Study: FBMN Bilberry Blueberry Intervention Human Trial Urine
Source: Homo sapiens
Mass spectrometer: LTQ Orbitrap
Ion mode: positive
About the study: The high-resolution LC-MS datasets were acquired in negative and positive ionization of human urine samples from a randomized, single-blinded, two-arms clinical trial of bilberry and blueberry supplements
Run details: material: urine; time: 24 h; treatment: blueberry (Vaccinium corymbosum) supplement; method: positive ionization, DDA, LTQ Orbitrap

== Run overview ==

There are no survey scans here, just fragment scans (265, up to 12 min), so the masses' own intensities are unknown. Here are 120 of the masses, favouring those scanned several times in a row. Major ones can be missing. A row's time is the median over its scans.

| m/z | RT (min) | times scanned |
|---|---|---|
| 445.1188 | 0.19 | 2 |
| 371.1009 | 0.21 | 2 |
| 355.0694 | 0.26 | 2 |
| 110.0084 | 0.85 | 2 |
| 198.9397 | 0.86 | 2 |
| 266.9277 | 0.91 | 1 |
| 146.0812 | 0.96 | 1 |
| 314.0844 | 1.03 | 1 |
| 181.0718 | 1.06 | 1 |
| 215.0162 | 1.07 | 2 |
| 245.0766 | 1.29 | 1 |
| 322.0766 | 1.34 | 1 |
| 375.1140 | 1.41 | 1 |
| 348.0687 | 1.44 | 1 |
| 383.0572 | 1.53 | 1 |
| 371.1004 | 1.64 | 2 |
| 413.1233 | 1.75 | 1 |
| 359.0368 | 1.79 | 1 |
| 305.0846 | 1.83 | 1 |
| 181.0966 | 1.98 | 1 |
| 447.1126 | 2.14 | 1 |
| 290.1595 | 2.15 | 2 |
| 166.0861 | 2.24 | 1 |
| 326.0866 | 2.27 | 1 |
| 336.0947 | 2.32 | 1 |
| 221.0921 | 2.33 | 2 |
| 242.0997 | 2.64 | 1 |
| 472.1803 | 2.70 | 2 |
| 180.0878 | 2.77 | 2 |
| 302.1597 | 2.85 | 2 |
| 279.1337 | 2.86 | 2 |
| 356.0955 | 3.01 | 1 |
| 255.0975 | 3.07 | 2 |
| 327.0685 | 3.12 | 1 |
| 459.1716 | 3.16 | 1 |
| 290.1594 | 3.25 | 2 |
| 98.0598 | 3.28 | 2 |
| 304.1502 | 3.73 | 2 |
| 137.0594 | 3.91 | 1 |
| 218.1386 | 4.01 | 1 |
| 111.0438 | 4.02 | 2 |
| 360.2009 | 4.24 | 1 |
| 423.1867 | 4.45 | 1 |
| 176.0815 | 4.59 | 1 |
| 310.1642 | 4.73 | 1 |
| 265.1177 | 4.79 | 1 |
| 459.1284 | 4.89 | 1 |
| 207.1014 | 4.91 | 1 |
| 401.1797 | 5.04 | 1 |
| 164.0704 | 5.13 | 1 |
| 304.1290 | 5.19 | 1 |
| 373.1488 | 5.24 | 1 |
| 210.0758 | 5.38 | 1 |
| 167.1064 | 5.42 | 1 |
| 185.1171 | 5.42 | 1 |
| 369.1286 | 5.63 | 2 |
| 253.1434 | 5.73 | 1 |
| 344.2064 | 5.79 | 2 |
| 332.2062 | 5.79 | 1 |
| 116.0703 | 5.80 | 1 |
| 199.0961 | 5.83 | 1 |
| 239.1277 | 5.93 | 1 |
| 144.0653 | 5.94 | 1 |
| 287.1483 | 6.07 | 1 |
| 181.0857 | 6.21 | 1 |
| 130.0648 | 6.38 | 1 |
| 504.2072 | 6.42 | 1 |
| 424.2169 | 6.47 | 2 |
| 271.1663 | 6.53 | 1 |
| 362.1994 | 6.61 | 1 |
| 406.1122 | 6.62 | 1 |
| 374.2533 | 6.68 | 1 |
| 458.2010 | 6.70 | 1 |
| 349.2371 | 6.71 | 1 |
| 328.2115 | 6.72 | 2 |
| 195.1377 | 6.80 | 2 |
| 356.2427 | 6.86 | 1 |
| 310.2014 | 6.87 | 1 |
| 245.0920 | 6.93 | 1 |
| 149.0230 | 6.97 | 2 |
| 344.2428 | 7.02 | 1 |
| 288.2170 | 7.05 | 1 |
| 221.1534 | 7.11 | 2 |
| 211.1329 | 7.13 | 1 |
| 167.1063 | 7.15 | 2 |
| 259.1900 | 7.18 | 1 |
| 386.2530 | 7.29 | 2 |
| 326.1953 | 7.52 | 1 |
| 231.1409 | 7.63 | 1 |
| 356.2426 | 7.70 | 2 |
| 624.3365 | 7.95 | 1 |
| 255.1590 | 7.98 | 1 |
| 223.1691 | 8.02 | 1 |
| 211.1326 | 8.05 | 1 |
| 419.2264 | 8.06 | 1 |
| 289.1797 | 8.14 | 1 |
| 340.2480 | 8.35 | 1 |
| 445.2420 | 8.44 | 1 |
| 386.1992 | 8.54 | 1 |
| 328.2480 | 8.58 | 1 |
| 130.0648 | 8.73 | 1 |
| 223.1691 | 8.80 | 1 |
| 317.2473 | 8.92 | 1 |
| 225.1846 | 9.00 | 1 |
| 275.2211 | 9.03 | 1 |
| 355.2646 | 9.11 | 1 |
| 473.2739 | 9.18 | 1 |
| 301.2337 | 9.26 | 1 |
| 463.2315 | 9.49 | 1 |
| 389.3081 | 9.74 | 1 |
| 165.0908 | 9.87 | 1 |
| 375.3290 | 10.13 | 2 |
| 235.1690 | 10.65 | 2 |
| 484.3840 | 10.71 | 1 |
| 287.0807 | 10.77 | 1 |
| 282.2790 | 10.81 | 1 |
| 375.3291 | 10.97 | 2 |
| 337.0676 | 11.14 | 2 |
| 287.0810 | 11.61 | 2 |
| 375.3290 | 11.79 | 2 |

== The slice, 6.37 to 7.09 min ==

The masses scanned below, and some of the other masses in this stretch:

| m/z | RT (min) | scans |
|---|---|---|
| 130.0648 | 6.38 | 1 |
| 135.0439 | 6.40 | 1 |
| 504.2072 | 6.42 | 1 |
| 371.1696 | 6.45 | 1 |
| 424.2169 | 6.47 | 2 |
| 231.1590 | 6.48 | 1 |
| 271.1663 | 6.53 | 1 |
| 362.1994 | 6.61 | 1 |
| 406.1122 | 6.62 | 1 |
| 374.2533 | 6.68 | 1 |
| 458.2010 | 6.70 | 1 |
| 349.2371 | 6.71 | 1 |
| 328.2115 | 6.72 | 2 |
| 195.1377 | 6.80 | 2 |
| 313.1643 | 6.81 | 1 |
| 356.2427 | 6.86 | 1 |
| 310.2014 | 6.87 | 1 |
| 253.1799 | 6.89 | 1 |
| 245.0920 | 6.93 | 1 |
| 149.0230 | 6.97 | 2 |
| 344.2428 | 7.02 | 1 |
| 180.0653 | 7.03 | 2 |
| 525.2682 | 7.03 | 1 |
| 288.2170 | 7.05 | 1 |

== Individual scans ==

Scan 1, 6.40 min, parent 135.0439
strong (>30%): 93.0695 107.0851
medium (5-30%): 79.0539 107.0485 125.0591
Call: Mass differences fit CO to 107.0485. Fragment formulas: 107.0485 C7H7O+, 79.0539 C6H7+. Ion formula C8H7O2+; adduct and structure open. Some main peaks are unassigned, so the spectrum may be mixed.

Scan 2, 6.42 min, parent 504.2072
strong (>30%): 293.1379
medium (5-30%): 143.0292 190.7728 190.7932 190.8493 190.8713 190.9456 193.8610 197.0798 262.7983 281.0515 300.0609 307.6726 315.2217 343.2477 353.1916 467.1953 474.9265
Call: Tentative composition C22H34NO12+. Estimated probability 0.82.

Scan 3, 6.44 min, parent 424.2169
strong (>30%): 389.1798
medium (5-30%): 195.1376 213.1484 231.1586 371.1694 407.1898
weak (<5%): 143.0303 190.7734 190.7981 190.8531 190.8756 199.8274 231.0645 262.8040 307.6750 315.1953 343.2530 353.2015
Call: C18H34NO10+; most likely C18H30O10 as [M+NH4]+. No structure assigned. Estimated probability 0.93.

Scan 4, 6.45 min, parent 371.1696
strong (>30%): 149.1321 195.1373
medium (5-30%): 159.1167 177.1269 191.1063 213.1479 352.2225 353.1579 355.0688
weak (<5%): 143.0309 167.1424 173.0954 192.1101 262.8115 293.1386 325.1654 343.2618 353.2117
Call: Ion formula C18H27O8+; adduct and structure open. Estimated probability 1.00.

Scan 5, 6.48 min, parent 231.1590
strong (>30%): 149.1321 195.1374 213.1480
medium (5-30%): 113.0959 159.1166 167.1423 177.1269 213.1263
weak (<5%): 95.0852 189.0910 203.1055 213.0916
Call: Ion formula C12H23O4+; adduct and structure open. Estimated probability 1.00.

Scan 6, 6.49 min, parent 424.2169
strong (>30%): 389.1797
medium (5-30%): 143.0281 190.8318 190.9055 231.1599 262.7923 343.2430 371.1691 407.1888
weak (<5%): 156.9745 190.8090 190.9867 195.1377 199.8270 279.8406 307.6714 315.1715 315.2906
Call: Mass differences fit H2O + NH3 to 389.1797. Tentative composition C18H34NO10+. This scan alone may not settle the call. Estimated probability 0.78.

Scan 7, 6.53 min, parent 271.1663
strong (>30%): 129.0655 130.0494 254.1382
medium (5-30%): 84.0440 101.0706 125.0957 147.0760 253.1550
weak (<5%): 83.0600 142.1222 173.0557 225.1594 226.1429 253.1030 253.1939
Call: Mass differences fit NH3 to 254.1382, H2O to 253.1550. Fragments: 254.1382 C13H20NO4+, 130.0494 C5H8NO3+. Probably FA 8:1 amide of glutamine, C13H22N2O4, as [M+H]+. Estimated probability 0.73.

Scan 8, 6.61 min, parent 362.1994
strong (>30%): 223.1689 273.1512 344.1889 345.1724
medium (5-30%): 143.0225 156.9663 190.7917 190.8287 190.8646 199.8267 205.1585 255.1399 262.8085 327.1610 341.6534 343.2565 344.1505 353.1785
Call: Mass differences fit NH3 to 345.1724, H2O to 344.1889. Ranked ion formulas (unconfirmed): C17H32NO5S+, score 0.87. Top candidate: [M+H]+ of C17H31NO5S. Under C17H32NO5S+: assigned product ions: 345.1724 C17H29O5S+, 273.1512 C14H25O3S+, 223.1689 C14H23O2+.

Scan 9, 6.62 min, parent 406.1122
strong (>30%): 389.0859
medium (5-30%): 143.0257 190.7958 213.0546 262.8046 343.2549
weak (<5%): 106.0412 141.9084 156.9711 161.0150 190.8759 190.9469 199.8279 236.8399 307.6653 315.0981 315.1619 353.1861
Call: Mass differences fit NH3 to 389.0859.

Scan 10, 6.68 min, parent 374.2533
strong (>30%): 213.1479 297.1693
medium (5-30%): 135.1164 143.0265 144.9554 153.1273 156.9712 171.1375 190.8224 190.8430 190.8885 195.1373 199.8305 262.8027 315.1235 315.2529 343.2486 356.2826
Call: Peaks explained: 297.1693 C16H25O5+, 213.1479 C12H21O3+, 195.1373 C12H19O2+, 171.1375 C10H19O2+, 153.1273 C10H17O+, 135.1164 C10H15+. Tentative composition C19H36NO6+. Estimated probability 0.84.

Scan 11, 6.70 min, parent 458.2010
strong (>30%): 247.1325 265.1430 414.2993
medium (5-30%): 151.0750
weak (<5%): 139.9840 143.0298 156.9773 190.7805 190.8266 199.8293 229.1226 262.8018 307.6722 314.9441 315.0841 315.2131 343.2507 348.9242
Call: C21H32NO10+; most likely C21H28O10 as [M+NH4]+. No structure assigned. This scan alone may not settle the call. Estimated probability 0.77.

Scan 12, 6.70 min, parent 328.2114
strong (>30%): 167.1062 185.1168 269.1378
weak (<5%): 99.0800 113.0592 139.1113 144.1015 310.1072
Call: Ion formula C17H30NO5+; adduct and structure open. Estimated probability 0.99.

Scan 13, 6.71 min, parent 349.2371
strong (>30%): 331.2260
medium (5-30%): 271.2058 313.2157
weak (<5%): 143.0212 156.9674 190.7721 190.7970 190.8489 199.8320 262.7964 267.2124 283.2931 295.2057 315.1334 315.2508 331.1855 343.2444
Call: Mass differences fit H2O to 331.2260, 2 H2O to 313.2157. Assigned ions: 331.2260 C21H31O3+, 313.2157 C21H29O2+, 271.2058 C19H27O+. C21H33O4+; most likely C21H32O4 as [M+H]+. No structure assigned. Estimated probability 0.86.
Possible structures for C21H32O4 [M+H]+ (probability): CC(=O)C1(O)CCC2C3CCC4CC(O)CCC4(C)C3C(=O)CC21C 36%; Alfadolone, CC12CC(=O)C3C(CCC4CC(O)CCC43C)C1CCC2C(=O)CO 27%; none of these 37%

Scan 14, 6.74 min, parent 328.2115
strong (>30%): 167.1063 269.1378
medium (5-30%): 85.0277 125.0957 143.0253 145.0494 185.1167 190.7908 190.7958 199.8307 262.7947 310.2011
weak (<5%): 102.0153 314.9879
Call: Ion formula C17H30NO5+; adduct and structure open. Estimated probability 0.99.

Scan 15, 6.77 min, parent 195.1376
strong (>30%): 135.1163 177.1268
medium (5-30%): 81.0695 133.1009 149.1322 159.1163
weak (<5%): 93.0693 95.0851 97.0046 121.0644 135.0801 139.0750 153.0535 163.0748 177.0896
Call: Mass differences fit H2O to 177.1268, 2 H2O to 159.1163, CH2O2 to 149.1322, C2H4O2 to 135.1163. Ion formula C12H19O2+; adduct and structure open. This scan alone may not settle the call. Estimated probability 0.98.

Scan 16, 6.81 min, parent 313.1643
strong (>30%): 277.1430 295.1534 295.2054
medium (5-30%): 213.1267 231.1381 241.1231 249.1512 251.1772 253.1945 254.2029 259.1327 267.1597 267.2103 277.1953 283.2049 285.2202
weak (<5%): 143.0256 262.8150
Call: Mass differences fit H2O to 295.1534, 2 H2O to 277.1430. Ion formula C16H25O6+; adduct and structure open. This scan alone may not settle the call. Estimated probability 0.97.

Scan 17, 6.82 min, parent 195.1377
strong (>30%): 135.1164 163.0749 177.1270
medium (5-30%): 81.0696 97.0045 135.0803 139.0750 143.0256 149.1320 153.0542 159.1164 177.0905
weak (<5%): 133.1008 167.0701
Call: Fragments: 177.1270 C12H17O+, 159.1164 C12H15+, 149.1320 C11H17+, 139.0750 C8H11O2+, 135.1164 C10H15+, 135.0803 C9H11O+. Ion formula C12H19O2+; adduct and structure open. Estimated probability 1.00.

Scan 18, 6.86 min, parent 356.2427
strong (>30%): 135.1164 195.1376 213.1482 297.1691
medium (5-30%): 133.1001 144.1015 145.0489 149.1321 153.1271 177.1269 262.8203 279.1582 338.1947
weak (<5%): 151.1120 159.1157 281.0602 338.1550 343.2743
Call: Ion formula C19H34NO5+; adduct and structure open. Estimated probability 1.00.

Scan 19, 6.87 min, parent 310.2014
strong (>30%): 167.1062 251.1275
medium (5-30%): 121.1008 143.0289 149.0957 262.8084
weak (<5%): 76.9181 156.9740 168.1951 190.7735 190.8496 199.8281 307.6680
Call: Ion formula C17H28NO4+; adduct and structure open. Estimated probability 0.99.

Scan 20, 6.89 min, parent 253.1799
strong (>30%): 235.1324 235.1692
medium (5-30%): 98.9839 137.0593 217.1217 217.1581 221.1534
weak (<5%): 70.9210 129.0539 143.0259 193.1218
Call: Mass differences fit H2O to 235.1692, CH4O to 221.1534. Ion formula C15H25O3+; adduct and structure open. This scan alone may not settle the call. Some main peaks are unassigned, so the spectrum may be mixed.

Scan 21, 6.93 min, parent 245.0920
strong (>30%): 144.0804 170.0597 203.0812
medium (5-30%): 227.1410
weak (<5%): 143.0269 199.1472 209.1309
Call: Tentative composition C13H13N2O3+. Estimated probability 0.51.
Possible structures for C13H12N2O3 [M+H]+ (probability): O=Cn1c2c(c3ccccc31)CC(C(=O)O)NC2 15%; 2-[2-(1H-indol-3-yl)-4-oxoazetidin-1-yl]acetic acid, O=C(O)CN1C(=O)CC1c1c[nH]c2ccccc12 6%; none of these 79%

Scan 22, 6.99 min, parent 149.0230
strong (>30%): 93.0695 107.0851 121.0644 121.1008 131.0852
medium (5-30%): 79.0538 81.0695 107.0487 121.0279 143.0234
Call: Mass differences fit CO to 121.0279. Tentative composition C8H5O3+. This scan alone may not settle the call. Some main peaks are unassigned, so the spectrum may be mixed.

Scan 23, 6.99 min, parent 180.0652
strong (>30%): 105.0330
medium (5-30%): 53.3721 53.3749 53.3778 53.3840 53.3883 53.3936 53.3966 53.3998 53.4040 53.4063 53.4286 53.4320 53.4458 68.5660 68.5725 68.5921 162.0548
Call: Mass differences fit H2O to 162.0548, C2H5NO2 to 105.0330. C9H10NO3+; most likely C9H9NO3 as [M+H]+. No structure assigned. Some main peaks are unassigned, so the spectrum may be mixed.

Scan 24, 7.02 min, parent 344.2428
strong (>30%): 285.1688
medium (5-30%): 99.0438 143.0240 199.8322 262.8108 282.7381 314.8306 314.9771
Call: Mass differences fit C3H9N to 285.1688. Assigned product ions: 285.1688 C15H25O5+, 99.0438 C5H7O2+. Tentative composition C18H34NO5+. Estimated probability 0.88.

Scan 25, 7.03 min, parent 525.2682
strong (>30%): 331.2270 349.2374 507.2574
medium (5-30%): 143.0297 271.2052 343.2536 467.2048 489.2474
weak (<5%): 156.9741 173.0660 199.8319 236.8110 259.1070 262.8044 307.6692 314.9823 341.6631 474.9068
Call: Mass differences fit H2O to 507.2574, 2 H2O to 489.2474. Tentative composition C27H41O10+. This scan alone may not settle the call. Estimated probability 0.88.
Possible structures (probability): CC12CC(=O)C3C(CCC4CC(O)CCC43C)C1CCC2C(=O)COC1OC(C(=O)O)C(O)C(O)C1O as [M+H]+ 11%; Cortolone-3-glucuronide, CC12CC(OC3OC(C(=O)O)C(O)C(O)C3O)CCC1CCC1C2C(=O)CC2(C)C1CCC2(O)C(O)CO as [M+H-H2O]+ 6%; none of these 83%

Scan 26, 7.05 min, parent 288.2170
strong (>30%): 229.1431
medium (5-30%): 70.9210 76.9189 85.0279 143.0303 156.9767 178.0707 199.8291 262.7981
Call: Ion formula C15H30NO4+; adduct and structure open. Estimated probability 0.98.

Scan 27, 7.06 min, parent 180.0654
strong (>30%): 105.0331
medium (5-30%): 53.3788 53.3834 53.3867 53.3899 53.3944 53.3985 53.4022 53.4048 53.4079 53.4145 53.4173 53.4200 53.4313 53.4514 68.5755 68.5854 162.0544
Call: Mass differences fit H2O to 162.0544, C2H5NO2 to 105.0331. Fragment formulas: 162.0544 C9H8NO2+, 105.0331 C7H5O+. C9H10NO3+; most likely C9H9NO3 as [M+H]+. No structure assigned. Some main peaks are unassigned, so the spectrum may be mixed.

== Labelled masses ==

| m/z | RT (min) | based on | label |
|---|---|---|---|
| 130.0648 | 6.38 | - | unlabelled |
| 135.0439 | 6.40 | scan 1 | probably C8H7O2+ (the spectrum may be mixed) |
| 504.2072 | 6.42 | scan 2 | tentatively C22H34NO12+ |
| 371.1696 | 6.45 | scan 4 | C18H27O8+ |
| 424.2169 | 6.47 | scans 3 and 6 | probably C18H30O10 [M+NH4]+ |
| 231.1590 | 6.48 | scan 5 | C12H23O4+ |
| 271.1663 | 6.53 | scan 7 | likely FA 8:1 amide of glutamine, C13H22N2O4 [M+H]+ |
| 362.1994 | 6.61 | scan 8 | unlabelled |
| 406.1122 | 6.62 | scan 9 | unlabelled |
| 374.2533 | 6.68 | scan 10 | tentatively C19H36NO6+ |
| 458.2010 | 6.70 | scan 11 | probably C21H28O10 [M+NH4]+ |
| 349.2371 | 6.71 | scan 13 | probably C21H32O4 [M+H]+ |
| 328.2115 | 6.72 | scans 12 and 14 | C17H30NO5+ |
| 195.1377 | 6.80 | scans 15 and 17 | probably C12H19O2+ |
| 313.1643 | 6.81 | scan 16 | probably C16H25O6+ |
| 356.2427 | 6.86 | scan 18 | C19H34NO5+ |
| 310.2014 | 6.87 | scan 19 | C17H28NO4+ |
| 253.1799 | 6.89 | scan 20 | probably C15H25O3+ (the spectrum may be mixed) |
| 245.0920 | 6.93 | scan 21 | tentatively C13H13N2O3+ |
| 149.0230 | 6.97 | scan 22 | tentatively C8H5O3+ (the spectrum may be mixed) |
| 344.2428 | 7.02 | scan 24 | tentatively C18H34NO5+ |
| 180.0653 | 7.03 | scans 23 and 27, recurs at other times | probably C9H9NO3 [M+H]+ (the spectrum may be mixed) (perhaps background, or a peak's tail) |
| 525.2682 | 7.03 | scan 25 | tentatively C27H41O10+ |
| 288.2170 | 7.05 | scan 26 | C15H30NO4+ |